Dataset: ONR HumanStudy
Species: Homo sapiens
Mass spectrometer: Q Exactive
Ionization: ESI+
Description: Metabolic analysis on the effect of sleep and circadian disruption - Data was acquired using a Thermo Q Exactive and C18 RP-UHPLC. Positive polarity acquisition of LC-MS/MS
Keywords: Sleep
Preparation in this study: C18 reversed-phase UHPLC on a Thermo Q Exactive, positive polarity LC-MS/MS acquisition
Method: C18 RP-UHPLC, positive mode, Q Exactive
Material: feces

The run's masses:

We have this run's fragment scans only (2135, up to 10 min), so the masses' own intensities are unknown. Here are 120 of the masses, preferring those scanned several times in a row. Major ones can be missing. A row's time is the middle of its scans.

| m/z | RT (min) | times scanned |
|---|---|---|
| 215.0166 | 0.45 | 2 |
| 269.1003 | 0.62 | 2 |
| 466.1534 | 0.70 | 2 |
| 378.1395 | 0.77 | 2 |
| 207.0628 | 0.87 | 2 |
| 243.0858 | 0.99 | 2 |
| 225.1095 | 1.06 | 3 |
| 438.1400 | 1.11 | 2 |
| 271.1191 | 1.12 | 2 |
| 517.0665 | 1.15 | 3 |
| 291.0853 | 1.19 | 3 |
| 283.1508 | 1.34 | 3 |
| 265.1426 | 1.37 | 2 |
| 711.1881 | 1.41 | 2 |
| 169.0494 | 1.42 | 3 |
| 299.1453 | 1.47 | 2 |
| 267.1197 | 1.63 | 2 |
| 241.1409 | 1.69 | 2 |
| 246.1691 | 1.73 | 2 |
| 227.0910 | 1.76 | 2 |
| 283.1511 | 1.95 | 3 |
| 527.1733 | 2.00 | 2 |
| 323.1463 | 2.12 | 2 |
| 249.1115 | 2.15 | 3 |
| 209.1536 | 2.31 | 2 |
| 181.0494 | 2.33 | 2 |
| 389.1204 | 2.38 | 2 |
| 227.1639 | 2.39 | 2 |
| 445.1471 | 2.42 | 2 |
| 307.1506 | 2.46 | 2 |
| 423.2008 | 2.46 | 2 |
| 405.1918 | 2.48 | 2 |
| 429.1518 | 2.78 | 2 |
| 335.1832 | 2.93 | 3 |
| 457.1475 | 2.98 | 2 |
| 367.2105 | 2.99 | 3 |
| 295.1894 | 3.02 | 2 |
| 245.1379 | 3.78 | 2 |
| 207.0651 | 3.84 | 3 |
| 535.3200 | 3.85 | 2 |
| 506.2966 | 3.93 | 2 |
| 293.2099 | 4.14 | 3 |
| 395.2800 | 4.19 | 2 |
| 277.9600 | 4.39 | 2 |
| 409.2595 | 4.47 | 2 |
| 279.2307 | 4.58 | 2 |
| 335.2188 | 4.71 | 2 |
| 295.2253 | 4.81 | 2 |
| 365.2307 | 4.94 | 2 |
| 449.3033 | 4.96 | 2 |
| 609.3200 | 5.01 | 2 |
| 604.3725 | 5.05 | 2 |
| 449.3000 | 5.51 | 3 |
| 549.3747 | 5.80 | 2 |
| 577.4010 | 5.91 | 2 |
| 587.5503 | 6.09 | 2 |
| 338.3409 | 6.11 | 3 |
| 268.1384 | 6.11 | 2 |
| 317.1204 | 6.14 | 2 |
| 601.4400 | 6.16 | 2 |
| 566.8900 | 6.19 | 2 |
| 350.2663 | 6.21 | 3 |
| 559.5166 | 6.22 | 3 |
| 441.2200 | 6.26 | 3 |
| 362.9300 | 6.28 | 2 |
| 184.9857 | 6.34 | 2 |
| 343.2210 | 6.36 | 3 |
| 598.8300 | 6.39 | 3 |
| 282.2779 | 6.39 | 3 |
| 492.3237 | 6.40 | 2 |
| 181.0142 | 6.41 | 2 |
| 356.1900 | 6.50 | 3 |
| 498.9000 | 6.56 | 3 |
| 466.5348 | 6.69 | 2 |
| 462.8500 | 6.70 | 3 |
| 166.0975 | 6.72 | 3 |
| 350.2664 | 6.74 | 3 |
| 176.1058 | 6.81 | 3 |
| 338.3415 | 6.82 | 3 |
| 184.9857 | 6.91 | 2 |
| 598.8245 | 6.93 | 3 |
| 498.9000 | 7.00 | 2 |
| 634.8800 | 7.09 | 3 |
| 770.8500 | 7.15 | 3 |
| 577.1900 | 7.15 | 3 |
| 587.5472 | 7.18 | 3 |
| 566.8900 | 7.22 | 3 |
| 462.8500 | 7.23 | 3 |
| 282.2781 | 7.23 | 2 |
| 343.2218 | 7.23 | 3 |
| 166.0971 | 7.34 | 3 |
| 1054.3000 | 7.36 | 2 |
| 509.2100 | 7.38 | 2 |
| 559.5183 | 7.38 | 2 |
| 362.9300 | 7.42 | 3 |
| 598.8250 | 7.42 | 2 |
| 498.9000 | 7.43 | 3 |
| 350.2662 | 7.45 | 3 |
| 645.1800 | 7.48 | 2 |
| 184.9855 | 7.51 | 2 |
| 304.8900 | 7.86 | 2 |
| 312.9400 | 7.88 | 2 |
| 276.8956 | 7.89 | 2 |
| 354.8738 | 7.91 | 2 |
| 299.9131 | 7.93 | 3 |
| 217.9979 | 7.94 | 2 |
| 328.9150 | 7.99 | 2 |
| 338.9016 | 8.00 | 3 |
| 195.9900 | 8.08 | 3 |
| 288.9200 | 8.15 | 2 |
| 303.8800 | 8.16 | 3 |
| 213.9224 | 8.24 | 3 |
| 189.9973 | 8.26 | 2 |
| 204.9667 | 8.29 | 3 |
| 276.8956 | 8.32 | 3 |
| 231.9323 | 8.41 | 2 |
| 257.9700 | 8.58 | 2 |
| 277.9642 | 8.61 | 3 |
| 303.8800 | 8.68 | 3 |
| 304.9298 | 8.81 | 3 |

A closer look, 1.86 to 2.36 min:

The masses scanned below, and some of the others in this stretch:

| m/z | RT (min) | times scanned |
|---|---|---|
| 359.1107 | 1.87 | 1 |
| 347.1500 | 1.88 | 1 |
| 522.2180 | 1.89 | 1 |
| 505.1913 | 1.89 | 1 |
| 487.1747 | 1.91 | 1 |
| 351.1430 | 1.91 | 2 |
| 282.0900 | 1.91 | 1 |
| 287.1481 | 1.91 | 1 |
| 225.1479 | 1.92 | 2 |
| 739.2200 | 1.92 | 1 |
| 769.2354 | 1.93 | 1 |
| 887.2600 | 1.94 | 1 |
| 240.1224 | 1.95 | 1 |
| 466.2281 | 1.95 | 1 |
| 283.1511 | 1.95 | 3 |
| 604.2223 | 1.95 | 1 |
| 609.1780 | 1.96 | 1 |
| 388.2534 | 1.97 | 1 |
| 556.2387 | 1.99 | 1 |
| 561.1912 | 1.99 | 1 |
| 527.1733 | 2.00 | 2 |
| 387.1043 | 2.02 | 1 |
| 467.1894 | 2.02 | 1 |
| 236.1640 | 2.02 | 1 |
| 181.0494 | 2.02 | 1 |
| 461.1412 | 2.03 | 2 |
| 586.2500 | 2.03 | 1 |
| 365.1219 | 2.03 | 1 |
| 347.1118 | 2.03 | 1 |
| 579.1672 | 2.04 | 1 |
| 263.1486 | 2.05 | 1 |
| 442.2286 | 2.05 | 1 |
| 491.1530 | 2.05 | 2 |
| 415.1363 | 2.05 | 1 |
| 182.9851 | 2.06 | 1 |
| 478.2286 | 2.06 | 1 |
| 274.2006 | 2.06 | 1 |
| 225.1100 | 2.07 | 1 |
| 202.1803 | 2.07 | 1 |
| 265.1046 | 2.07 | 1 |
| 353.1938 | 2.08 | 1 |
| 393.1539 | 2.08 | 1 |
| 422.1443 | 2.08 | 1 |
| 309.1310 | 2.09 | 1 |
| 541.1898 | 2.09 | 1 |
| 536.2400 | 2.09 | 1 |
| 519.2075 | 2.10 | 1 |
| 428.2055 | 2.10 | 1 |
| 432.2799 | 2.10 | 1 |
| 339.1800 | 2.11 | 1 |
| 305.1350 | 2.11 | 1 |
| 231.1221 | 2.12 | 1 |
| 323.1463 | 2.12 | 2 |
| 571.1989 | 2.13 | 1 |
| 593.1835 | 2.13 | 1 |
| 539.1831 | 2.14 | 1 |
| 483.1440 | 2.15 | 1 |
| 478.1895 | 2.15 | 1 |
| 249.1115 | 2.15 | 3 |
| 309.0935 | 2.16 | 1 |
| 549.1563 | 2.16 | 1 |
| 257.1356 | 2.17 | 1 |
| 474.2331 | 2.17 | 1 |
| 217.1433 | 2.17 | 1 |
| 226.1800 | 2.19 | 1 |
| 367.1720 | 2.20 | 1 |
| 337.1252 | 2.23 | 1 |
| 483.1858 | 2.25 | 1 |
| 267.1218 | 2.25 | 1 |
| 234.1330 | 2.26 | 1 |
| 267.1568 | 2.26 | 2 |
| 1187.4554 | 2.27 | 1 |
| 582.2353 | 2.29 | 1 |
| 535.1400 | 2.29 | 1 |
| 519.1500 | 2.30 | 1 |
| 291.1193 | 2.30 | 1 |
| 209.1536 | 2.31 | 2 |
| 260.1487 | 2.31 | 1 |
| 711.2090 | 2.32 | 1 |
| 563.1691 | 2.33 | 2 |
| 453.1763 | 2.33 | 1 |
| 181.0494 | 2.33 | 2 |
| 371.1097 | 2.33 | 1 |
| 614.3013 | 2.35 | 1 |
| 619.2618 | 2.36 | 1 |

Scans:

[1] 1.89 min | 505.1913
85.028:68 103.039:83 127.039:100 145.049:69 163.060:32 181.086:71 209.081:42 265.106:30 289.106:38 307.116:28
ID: Likely formula C22H32O13 ([M+H]+, ion C22H33O13+).
Peak formulas, by exact mass: m/z 85.028 C4H5O2+; m/z 103.039 C4H7O3+; m/z 127.039 C6H7O3+; m/z 145.049 C6H9O4+; m/z 163.060 C6H11O5+; m/z 181.086 C10H13O3+; m/z 209.081 C11H13O4+; m/z 265.106 C14H17O5+; m/z 307.116 C16H19O6+

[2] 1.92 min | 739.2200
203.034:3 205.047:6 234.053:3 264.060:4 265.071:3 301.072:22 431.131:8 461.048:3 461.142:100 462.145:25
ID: Tentative formulas, best first: C35H40NaO16+, score 0.12.

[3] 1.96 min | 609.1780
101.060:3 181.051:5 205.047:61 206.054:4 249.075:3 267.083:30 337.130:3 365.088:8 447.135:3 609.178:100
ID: Likely formula C26H34O15 ([M+Na]+, ion C26H34NaO15+). Class: Tannins.
Peak formulas, by exact mass: m/z 101.060 C5H9O2+; m/z 205.047 C9H10NaO4+; m/z 267.083 C11H16NaO6+; m/z 337.130 C17H21O7+; m/z 365.088 C17H17O9+; m/z 609.178 C26H34NaO15+ (precursor)
Ranked candidates for C26H34O15 [M+Na]+: COc1cc(C(=O)OCC2OC(OC(CO)C(O)c3cc(OC)c(O)c(OC)c3)C(O)C(O)C2O)cc(OC)c1O: 0.31; COc1cc(C(=O)OCC2OC(Oc3c(OC)cc(C(O)C(O)CO)cc3OC)C(O)C(O)C2O)cc(OC)c1O (in silico): 0.11; none of these: 0.58

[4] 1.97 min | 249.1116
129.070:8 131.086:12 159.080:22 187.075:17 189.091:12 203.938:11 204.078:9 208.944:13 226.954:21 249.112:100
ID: Composition C14H17O4+; not identified further.
Peak formulas, by exact mass: m/z 129.070 C10H9+; m/z 131.086 C10H11+; m/z 159.080 C11H11O+ loss of C3H6O3; m/z 187.075 C12H11O2+ loss of C2H6O2; m/z 189.091 C12H13O2+ loss of C2H4O2; m/z 249.112 C14H17O4+ (precursor)

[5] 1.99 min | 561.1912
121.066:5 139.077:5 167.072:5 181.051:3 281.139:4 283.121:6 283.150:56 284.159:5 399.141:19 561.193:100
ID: Likely formula C26H34O12 ([M+Na]+, ion C26H34NaO12+).
Peak formulas, by exact mass: m/z 121.066 C8H9O+; m/z 167.072 C9H11O3+; m/z 181.051 C9H9O4+; m/z 281.139 C15H21O5+; m/z 399.141 C20H24NaO7+; m/z 561.193 C26H34NaO12+ (precursor)

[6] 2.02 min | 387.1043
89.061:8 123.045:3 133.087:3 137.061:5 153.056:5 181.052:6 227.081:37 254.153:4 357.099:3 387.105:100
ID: Tentatively Syringaldehyde, COc1cc(C=O)cc(OC)c1O (C9H10O4, [2M+Na]+). This ion alone may not settle the call.
Peak formulas, by exact mass: m/z 89.061 C4H9O2+; m/z 123.045 C7H7O2+; m/z 133.087 C6H13O3+; m/z 137.061 C8H9O2+; m/z 153.056 C8H9O3+; m/z 387.105 C18H20NaO8+ (precursor)

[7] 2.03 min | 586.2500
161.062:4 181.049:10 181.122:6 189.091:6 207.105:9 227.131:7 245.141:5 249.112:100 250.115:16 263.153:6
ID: Likely formula C27H36O13 ([M+NH4]+, ion C27H40NO13+).
Peak formulas, by exact mass: m/z 181.049 C9H9O4+; m/z 181.122 C11H17O2+; m/z 189.091 C12H13O2+; m/z 249.112 C14H17O4+

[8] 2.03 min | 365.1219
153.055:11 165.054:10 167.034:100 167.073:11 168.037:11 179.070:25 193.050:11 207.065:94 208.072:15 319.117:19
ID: Elutes with scan 6, and the two masses fit one molecule, C9H10O4, as [2M+Na]+ there and [2M+H]+ here. The ion is then C18H21O8+.
Peak formulas, by exact mass: m/z 153.055 C8H9O3+; m/z 165.054 C9H9O3+; m/z 167.034 C8H7O4+; m/z 179.070 C10H11O3+; m/z 193.050 C10H9O4+; m/z 207.065 C11H11O4+; m/z 319.117 C17H19O6+ loss of CH2O2

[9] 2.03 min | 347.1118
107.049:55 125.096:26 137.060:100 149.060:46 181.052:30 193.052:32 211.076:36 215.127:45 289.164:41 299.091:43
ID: Likely formula C18H18O7 ([M+H]+, ion C18H19O7+).
Peak formulas, by exact mass: m/z 107.049 C7H7O+; m/z 125.096 C8H13O+; m/z 137.060 C8H9O2+; m/z 149.060 C9H9O2+; m/z 211.076 C14H11O2+; m/z 299.091 C17H15O5+ loss of CH4O2

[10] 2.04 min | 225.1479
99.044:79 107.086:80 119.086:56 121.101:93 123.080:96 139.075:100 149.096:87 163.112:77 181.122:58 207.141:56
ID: Composition C13H21O3+; not identified further.
Peak formulas, by exact mass: m/z 99.044 C5H7O2+; m/z 107.086 C8H11+; m/z 119.086 C9H11+; m/z 121.101 C9H13+; m/z 123.080 C8H11O+; m/z 139.075 C8H11O2+ loss of C5H10O; m/z 149.096 C10H13O+ loss of C3H8O2; m/z 163.112 C11H15O+ loss of C2H6O2; m/z 181.122 C11H17O2+ loss of C2H4O

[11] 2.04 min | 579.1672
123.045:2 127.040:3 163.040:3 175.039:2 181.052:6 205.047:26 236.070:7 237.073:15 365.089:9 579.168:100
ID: Likely formula C25H32O14 ([M+Na]+, ion C25H32NaO14+). Class: Tannins.
Peak formulas, by exact mass: m/z 123.045 C7H7O2+; m/z 127.040 C6H7O3+; m/z 175.039 C10H7O3+; m/z 205.047 C9H10NaO4+; m/z 237.073 C10H14NaO5+; m/z 579.168 C25H32NaO14+ (precursor)
Ranked candidates for C25H32O14 [M+Na]+: COc1cc(C(O)C(O)CO)ccc1OC1OC(COC(=O)c2cc(OC)c(O)c(OC)c2)C(O)C(O)C1O (in silico): 0.15; COc1cc(C(=O)OCC2OC(Oc3c(OC)cc(C(O)CO)cc3OC)C(O)C(O)C2O)cc(OC)c1O (in silico): 0.03; none of these: 0.82

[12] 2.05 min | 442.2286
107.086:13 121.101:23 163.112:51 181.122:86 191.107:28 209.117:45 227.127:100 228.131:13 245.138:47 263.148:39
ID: Likely formula C18H32O11 ([M+NH4]+, ion C18H36NO11+).
Peak formulas, by exact mass: m/z 107.086 C8H11+; m/z 121.101 C9H13+; m/z 163.112 C11H15O+; m/z 181.122 C11H17O2+; m/z 191.107 C12H15O2+; m/z 209.117 C12H17O3+; m/z 227.127 C12H19O4+; m/z 245.138 C12H21O5+; m/z 263.148 C12H23O6+

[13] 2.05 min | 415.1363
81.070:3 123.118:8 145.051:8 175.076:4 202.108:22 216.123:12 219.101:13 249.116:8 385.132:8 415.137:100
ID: Low-mass fragments fit 123.118 C9H15+, 81.070 C6H9+.

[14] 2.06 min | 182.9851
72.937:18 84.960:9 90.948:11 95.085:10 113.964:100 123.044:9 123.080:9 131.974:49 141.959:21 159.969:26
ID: Reads as inorganic or metal-containing ion.

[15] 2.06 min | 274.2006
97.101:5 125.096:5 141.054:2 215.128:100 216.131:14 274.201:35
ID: Likely formula C14H28NO4 ([M]+, ion C14H28NO4+). Class: Organonitrogen compounds.
Peak formulas, by exact mass: m/z 97.101 C7H13+; m/z 125.096 C8H13O+; m/z 215.128 C11H19O4+ loss of C3H9N; m/z 274.201 C14H28NO4+ (precursor)
Ranked candidates for C14H28NO4 [M]+: 2-(8-carboxyoctanoyloxy)ethyl-trimethylazanium, C[N+](C)(C)CCOC(=O)CCCCCCCC(=O)O (in silico): 0.21; none of these: 0.79

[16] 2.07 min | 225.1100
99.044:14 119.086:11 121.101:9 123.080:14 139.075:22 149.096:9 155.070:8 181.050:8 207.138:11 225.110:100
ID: No confident match or formula.

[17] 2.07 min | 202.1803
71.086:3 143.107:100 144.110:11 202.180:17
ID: Tentatively Hexanoylcholine, CCCCCC(=O)OCC[N+](C)(C)C (C11H24NO2, [M]+). Class: Organonitrogen compounds.
Peak formulas, by exact mass: m/z 143.107 C8H15O2+ loss of C3H9N; m/z 202.180 C11H24NO2+ (precursor)
Ranked candidates for C11H24NO2 [M]+: Hexanoylcholine, CCCCCC(=O)OCC[N+](C)(C)C: 0.51; none of these: 0.49

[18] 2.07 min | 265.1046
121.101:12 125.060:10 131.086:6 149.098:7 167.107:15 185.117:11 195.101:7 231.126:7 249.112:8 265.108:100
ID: Low-mass fragments fit 121.101 C9H13+.

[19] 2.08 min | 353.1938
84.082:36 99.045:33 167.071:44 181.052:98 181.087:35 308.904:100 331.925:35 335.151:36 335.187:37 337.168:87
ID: Low-mass fragments fit 84.082 C5H10N+. Possible markers: 84.082 (lysine or pipecolate immonium).

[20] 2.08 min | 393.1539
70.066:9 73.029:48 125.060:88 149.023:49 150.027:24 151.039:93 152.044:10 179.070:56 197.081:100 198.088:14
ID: Composition C20H25O8+; not identified further. Class: Organooxygen compounds.
Peak formulas, by exact mass: m/z 73.029 C3H5O2+; m/z 125.060 C7H9O2+; m/z 149.023 C8H5O3+; m/z 151.039 C8H7O3+; m/z 179.070 C10H11O3+; m/z 197.081 C10H13O4+

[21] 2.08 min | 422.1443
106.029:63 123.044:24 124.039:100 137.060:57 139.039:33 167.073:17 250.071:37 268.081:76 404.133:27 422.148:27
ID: Likely formula C20H23NO9 ([M+H]+, ion C20H24NO9+). Class: Organooxygen compounds.
Peak formulas, by exact mass: m/z 106.029 C6H4NO+; m/z 123.044 C7H7O2+; m/z 124.039 C6H6NO2+; m/z 137.060 C8H9O2+; m/z 139.039 C7H7O3+; m/z 250.071 C12H12NO5+; m/z 268.081 C12H14NO6+; m/z 404.133 C20H22NO8+ loss of H2O; m/z 422.148 C20H24NO9+ (precursor)
Ranked candidates for C20H23NO9 [M+H]+: O=C(OCC1OC(OCCc2ccc(O)c(O)c2)C(O)C(O)C1O)c1cccnc1 (in silico): 0.09; O=C(OCC1OC(Oc2ccc(CCO)cc2O)C(O)C(O)C1O)c1cccnc1 (in silico): 0.07; none of these: 0.84

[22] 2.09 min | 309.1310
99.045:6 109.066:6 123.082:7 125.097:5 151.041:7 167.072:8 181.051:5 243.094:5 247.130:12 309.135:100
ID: Low-mass fragments fit 125.097 C8H13O+, 109.066 C7H9O+, 99.045 C5H7O2+.

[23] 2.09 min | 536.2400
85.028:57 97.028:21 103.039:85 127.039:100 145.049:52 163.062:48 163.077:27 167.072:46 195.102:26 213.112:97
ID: Low-mass fragments fit 103.039 C4H7O3+, 85.028 C4H5O2+.

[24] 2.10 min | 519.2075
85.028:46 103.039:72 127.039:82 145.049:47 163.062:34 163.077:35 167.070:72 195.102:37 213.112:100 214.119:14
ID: Likely formula C23H34O13 ([M+H]+, ion C23H35O13+).
Peak formulas, by exact mass: m/z 85.028 C4H5O2+; m/z 103.039 C4H7O3+; m/z 127.039 C6H7O3+; m/z 145.049 C6H9O4+; m/z 167.070 C9H11O3+; m/z 195.102 C11H15O3+; m/z 213.112 C11H17O4+

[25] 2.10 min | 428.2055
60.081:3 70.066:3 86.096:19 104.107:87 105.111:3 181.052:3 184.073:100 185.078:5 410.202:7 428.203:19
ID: Likely the lipid LPC 9:1;O2 (C17H34NO9P, [M+H]+).
Peak formulas, by exact mass: m/z 86.096 C5H12N+; m/z 104.107 C5H14NO+; m/z 184.073 C5H15NO4P+; m/z 428.203 C17H35NO9P+ (precursor)

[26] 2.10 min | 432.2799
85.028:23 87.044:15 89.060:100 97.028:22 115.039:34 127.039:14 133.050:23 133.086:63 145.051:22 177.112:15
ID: Composition C18H42NO10+; not identified further. Class: Organooxygen compounds.
Peak formulas, by exact mass: m/z 85.028 C4H5O2+; m/z 87.044 C4H7O2+; m/z 89.060 C4H9O2+; m/z 97.028 C5H5O2+; m/z 115.039 C5H7O3+; m/z 127.039 C6H7O3+; m/z 133.050 C5H9O4+; m/z 133.086 C6H13O3+; m/z 177.112 C8H17O4+

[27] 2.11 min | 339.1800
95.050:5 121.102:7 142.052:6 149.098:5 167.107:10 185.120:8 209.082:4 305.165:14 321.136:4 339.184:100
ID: Low-mass fragments fit 121.102 C9H13+, 95.050 C6H7O+.

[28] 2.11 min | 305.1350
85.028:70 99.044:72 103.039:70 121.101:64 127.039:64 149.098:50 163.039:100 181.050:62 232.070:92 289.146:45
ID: Low-mass fragments fit 121.101 C9H13+, 103.039 C4H7O3+, 85.028 C4H5O2+.

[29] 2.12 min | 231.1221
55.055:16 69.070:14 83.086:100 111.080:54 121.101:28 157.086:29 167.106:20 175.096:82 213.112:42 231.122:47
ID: Level 3: related to the [M+H]+ ion of Suberyl glycine, O=C(O)CCCCCCC(=O)NCC(=O)O, with +CH -N (-0.9952 Da). Formula C11H18O5, [M+H]+. Treat the relationship as a lead only.
Peak formulas, by exact mass: m/z 55.055 C4H7+; m/z 69.070 C5H9+; m/z 83.086 C6H11+; m/z 111.080 C7H11O+; m/z 157.086 C8H13O3+ loss of C3H6O2; m/z 167.106 C10H15O2+ loss of CH2O2 + H2O; m/z 175.096 C8H15O4+ loss of C3H4O; m/z 213.112 C11H17O4+ loss of H2O; m/z 231.122 C11H19O5+ (precursor)

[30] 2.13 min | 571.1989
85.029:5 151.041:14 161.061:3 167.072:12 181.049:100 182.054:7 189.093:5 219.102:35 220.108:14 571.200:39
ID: Tentative composition C26H35O14+.
Peak formulas, by exact mass: m/z 85.029 C4H5O2+; m/z 181.049 C9H9O4+; m/z 219.102 C13H15O3+; m/z 571.200 C26H35O14+ (precursor)

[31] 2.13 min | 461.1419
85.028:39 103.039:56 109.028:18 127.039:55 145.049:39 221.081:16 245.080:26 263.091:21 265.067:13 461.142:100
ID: Tentative composition C21H26NaO10+. The call may need more than this one scan.
Peak formulas, by exact mass: m/z 85.028 C4H5O2+; m/z 103.039 C4H7O3+; m/z 109.028 C6H5O2+; m/z 127.039 C6H7O3+; m/z 145.049 C6H9O4+; m/z 221.081 C12H13O4+; m/z 265.067 C11H14NaO6+; m/z 461.142 C21H26NaO10+ (precursor)

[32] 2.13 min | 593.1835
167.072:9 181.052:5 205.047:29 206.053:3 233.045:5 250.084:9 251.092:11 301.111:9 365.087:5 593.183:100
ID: Likely formula C26H34O14 ([M+Na]+, ion C26H34NaO14+). A better scan would help confirm this.
Peak formulas, by exact mass: m/z 205.047 C9H10NaO4+; m/z 233.045 C12H9O5+; m/z 251.092 C13H15O5+; m/z 301.111 C10H21O10+; m/z 593.183 C26H34NaO14+ (precursor)

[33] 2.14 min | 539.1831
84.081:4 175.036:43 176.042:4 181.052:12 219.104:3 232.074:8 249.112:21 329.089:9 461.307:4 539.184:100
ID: Tentative composition C27H32NaO10+. This ion alone may not settle the call.
Peak formulas, by exact mass: m/z 175.036 C8H8NaO3+; m/z 249.112 C14H17O4+; m/z 329.089 C14H17O9+; m/z 539.184 C27H32NaO10+ (precursor)

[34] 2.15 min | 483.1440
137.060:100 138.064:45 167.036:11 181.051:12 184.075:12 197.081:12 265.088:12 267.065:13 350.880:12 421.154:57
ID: Likely formula C20H28O12 ([M+Na]+, ion C20H28NaO12+). This ion alone may not settle the call.
Peak formulas, by exact mass: m/z 137.060 C8H9O2+; m/z 197.081 C10H13O4+; m/z 265.088 C8H18NaO8+

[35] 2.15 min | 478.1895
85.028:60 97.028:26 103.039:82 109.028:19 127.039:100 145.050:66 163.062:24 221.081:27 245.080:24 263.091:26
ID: Comes out with scan 34, and together they fit one molecule, C20H28O12, as [M+Na]+ there and [M+NH4]+ here. That would make the ion C20H32NO12+.
Peak formulas, by exact mass: m/z 85.028 C4H5O2+; m/z 97.028 C5H5O2+; m/z 103.039 C4H7O3+; m/z 109.028 C6H5O2+; m/z 127.039 C6H7O3+; m/z 145.050 C6H9O4+; m/z 221.081 C12H13O4+; m/z 245.080 C14H13O4+

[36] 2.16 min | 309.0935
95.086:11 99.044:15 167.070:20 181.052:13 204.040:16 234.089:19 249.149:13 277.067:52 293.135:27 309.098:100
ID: Precursor loses CH4O to 277.067. Low-mass fragments fit 95.086 C7H11+.

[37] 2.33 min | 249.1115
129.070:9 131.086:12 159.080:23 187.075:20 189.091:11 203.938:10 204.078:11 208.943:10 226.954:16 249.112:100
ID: Composition C14H17O4+; not identified further.
Peak formulas, by exact mass: m/z 129.070 C10H9+; m/z 131.086 C10H11+; m/z 159.080 C11H11O+ loss of C3H6O3; m/z 187.075 C12H11O2+ loss of C2H6O2; m/z 189.091 C12H13O2+ loss of C2H4O2; m/z 249.112 C14H17O4+ (precursor)

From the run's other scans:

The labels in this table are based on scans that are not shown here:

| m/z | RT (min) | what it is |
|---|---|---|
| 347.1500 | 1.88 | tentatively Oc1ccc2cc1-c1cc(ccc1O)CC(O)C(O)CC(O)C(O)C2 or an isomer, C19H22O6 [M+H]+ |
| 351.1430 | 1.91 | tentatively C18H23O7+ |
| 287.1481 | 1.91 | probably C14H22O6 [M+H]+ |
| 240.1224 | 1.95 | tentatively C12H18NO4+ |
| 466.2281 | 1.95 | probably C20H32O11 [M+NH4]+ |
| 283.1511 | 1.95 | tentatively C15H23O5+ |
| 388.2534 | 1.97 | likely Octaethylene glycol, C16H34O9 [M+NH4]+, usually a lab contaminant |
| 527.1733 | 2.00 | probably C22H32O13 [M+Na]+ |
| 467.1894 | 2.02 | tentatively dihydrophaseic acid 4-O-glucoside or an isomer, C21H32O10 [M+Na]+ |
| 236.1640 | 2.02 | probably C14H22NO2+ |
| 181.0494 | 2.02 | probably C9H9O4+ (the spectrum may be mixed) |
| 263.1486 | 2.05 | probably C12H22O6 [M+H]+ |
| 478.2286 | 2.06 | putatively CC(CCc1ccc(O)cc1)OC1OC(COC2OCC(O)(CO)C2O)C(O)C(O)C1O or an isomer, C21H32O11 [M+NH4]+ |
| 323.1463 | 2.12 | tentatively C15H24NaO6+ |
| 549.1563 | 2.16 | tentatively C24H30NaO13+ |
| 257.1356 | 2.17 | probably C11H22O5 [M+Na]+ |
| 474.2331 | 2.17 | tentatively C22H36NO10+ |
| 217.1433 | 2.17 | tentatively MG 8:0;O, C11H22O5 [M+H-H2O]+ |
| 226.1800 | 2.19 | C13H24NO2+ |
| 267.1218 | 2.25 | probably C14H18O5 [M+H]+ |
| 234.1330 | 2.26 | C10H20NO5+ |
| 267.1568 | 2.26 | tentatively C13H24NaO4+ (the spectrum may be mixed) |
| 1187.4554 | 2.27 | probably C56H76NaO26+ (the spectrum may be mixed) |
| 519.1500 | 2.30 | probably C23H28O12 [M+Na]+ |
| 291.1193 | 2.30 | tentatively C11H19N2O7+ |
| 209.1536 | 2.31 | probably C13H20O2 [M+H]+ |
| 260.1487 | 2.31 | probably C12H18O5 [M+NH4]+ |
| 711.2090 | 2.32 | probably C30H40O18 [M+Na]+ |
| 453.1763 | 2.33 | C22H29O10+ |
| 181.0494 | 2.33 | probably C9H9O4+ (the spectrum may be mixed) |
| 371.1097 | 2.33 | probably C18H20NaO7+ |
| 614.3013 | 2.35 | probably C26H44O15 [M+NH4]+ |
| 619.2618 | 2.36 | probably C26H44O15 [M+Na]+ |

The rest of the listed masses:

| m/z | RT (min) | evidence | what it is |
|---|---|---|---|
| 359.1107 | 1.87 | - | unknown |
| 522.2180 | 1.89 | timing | probably [M+NH4]+ of the molecule that gives 505.1913 (C22H32O13) |
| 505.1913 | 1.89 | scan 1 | probably C22H32O13 [M+H]+ |
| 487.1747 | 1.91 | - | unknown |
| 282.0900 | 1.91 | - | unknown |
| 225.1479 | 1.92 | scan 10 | C13H21O3+ |
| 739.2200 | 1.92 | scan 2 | unknown |
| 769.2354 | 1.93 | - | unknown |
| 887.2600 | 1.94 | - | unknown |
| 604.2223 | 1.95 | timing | probably [M+NH4]+ of the molecule that gives 609.1780 (C26H34O15) |
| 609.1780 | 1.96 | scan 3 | probably C26H34O15 [M+Na]+ |
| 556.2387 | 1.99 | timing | probably [M+NH4]+ of the molecule that gives 561.1912 (C26H34O12) |
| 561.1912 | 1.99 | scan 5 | probably C26H34O12 [M+Na]+ |
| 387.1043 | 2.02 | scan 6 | tentatively Syringaldehyde, C9H10O4 [2M+Na]+ |
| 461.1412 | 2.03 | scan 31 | tentatively C21H26NaO10+ |
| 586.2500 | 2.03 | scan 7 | probably C27H36O13 [M+NH4]+ |
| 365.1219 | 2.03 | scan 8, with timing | probably [2M+H]+ of the molecule that gives 387.1043 (tentatively Syringaldehyde) |
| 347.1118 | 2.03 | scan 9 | probably C18H18O7 [M+H]+ |
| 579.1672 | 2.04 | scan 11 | probably C25H32O14 [M+Na]+ |
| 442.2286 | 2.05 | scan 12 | probably C18H32O11 [M+NH4]+ |
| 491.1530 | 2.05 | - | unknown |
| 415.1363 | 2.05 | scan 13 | unknown |
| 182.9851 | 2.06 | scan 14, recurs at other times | probably an inorganic or metal-containing ion (perhaps background, or a peak's tail) |
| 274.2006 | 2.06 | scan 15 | probably C14H28NO4 [M]+ |
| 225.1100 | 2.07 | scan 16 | unknown |
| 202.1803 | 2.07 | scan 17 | tentatively Hexanoylcholine, C11H24NO2 [M]+ |
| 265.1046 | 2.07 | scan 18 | unknown |
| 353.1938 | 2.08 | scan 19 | unknown |
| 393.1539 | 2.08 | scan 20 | C20H25O8+ |
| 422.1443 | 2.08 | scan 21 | probably C20H23NO9 [M+H]+ |
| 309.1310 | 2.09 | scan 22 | unknown |
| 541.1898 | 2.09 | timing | probably [M+Na]+ of the molecule that gives 519.2075 (C23H34O13) |
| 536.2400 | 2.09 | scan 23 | unknown |
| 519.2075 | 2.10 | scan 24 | probably C23H34O13 [M+H]+ |
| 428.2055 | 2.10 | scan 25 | likely LPC 9:1;O2, C17H34NO9P [M+H]+ |
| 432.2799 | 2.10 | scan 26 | C18H42NO10+ |
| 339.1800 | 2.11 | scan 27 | unknown |
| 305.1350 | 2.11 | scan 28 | unknown |
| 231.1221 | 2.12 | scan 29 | probably C11H18O5 [M+H]+ |
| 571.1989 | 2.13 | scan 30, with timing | probably [M+H]+ of the molecule that gives 593.1835 (C26H34O14) |
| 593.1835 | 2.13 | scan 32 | probably C26H34O14 [M+Na]+ |
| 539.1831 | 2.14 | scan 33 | tentatively C27H32NaO10+ |
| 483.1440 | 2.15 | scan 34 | probably C20H28O12 [M+Na]+ |
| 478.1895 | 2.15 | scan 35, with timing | probably [M+NH4]+ of the molecule that gives 483.1440 (C20H28O12) |
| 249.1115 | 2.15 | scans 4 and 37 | C14H17O4+ |
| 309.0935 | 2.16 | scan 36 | unknown |
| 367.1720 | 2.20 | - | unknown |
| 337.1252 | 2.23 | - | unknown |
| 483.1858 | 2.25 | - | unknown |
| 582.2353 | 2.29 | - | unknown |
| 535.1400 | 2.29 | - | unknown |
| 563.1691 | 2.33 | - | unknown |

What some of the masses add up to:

- At 1.89 min, 2 masses probably come from one molecule, C22H32O13: 505.1913 [M+H]+ and 522.2180 [M+NH4]+.
- At 1.96 min, 2 masses probably come from one molecule, C26H34O15: 609.1780 [M+Na]+ and 604.2223 [M+NH4]+.
- At 1.99 min, 2 masses probably come from one molecule, C26H34O12: 561.1912 [M+Na]+ and 556.2387 [M+NH4]+.
- At 2.02 min, 2 masses probably come from one molecule, tentatively Syringaldehyde (C9H10O4): 387.1043 [2M+Na]+ and 365.1219 [2M+H]+.
- At 2.10 min, 2 masses probably come from one molecule, C23H34O13: 519.2075 [M+H]+ and 541.1898 [M+Na]+.
- At 2.13 min, 2 masses probably come from one molecule, C26H34O14: 593.1835 [M+Na]+ and 571.1989 [M+H]+.
- At 2.15 min, 2 masses probably come from one molecule, C20H28O12: 483.1440 [M+Na]+ and 478.1895 [M+NH4]+.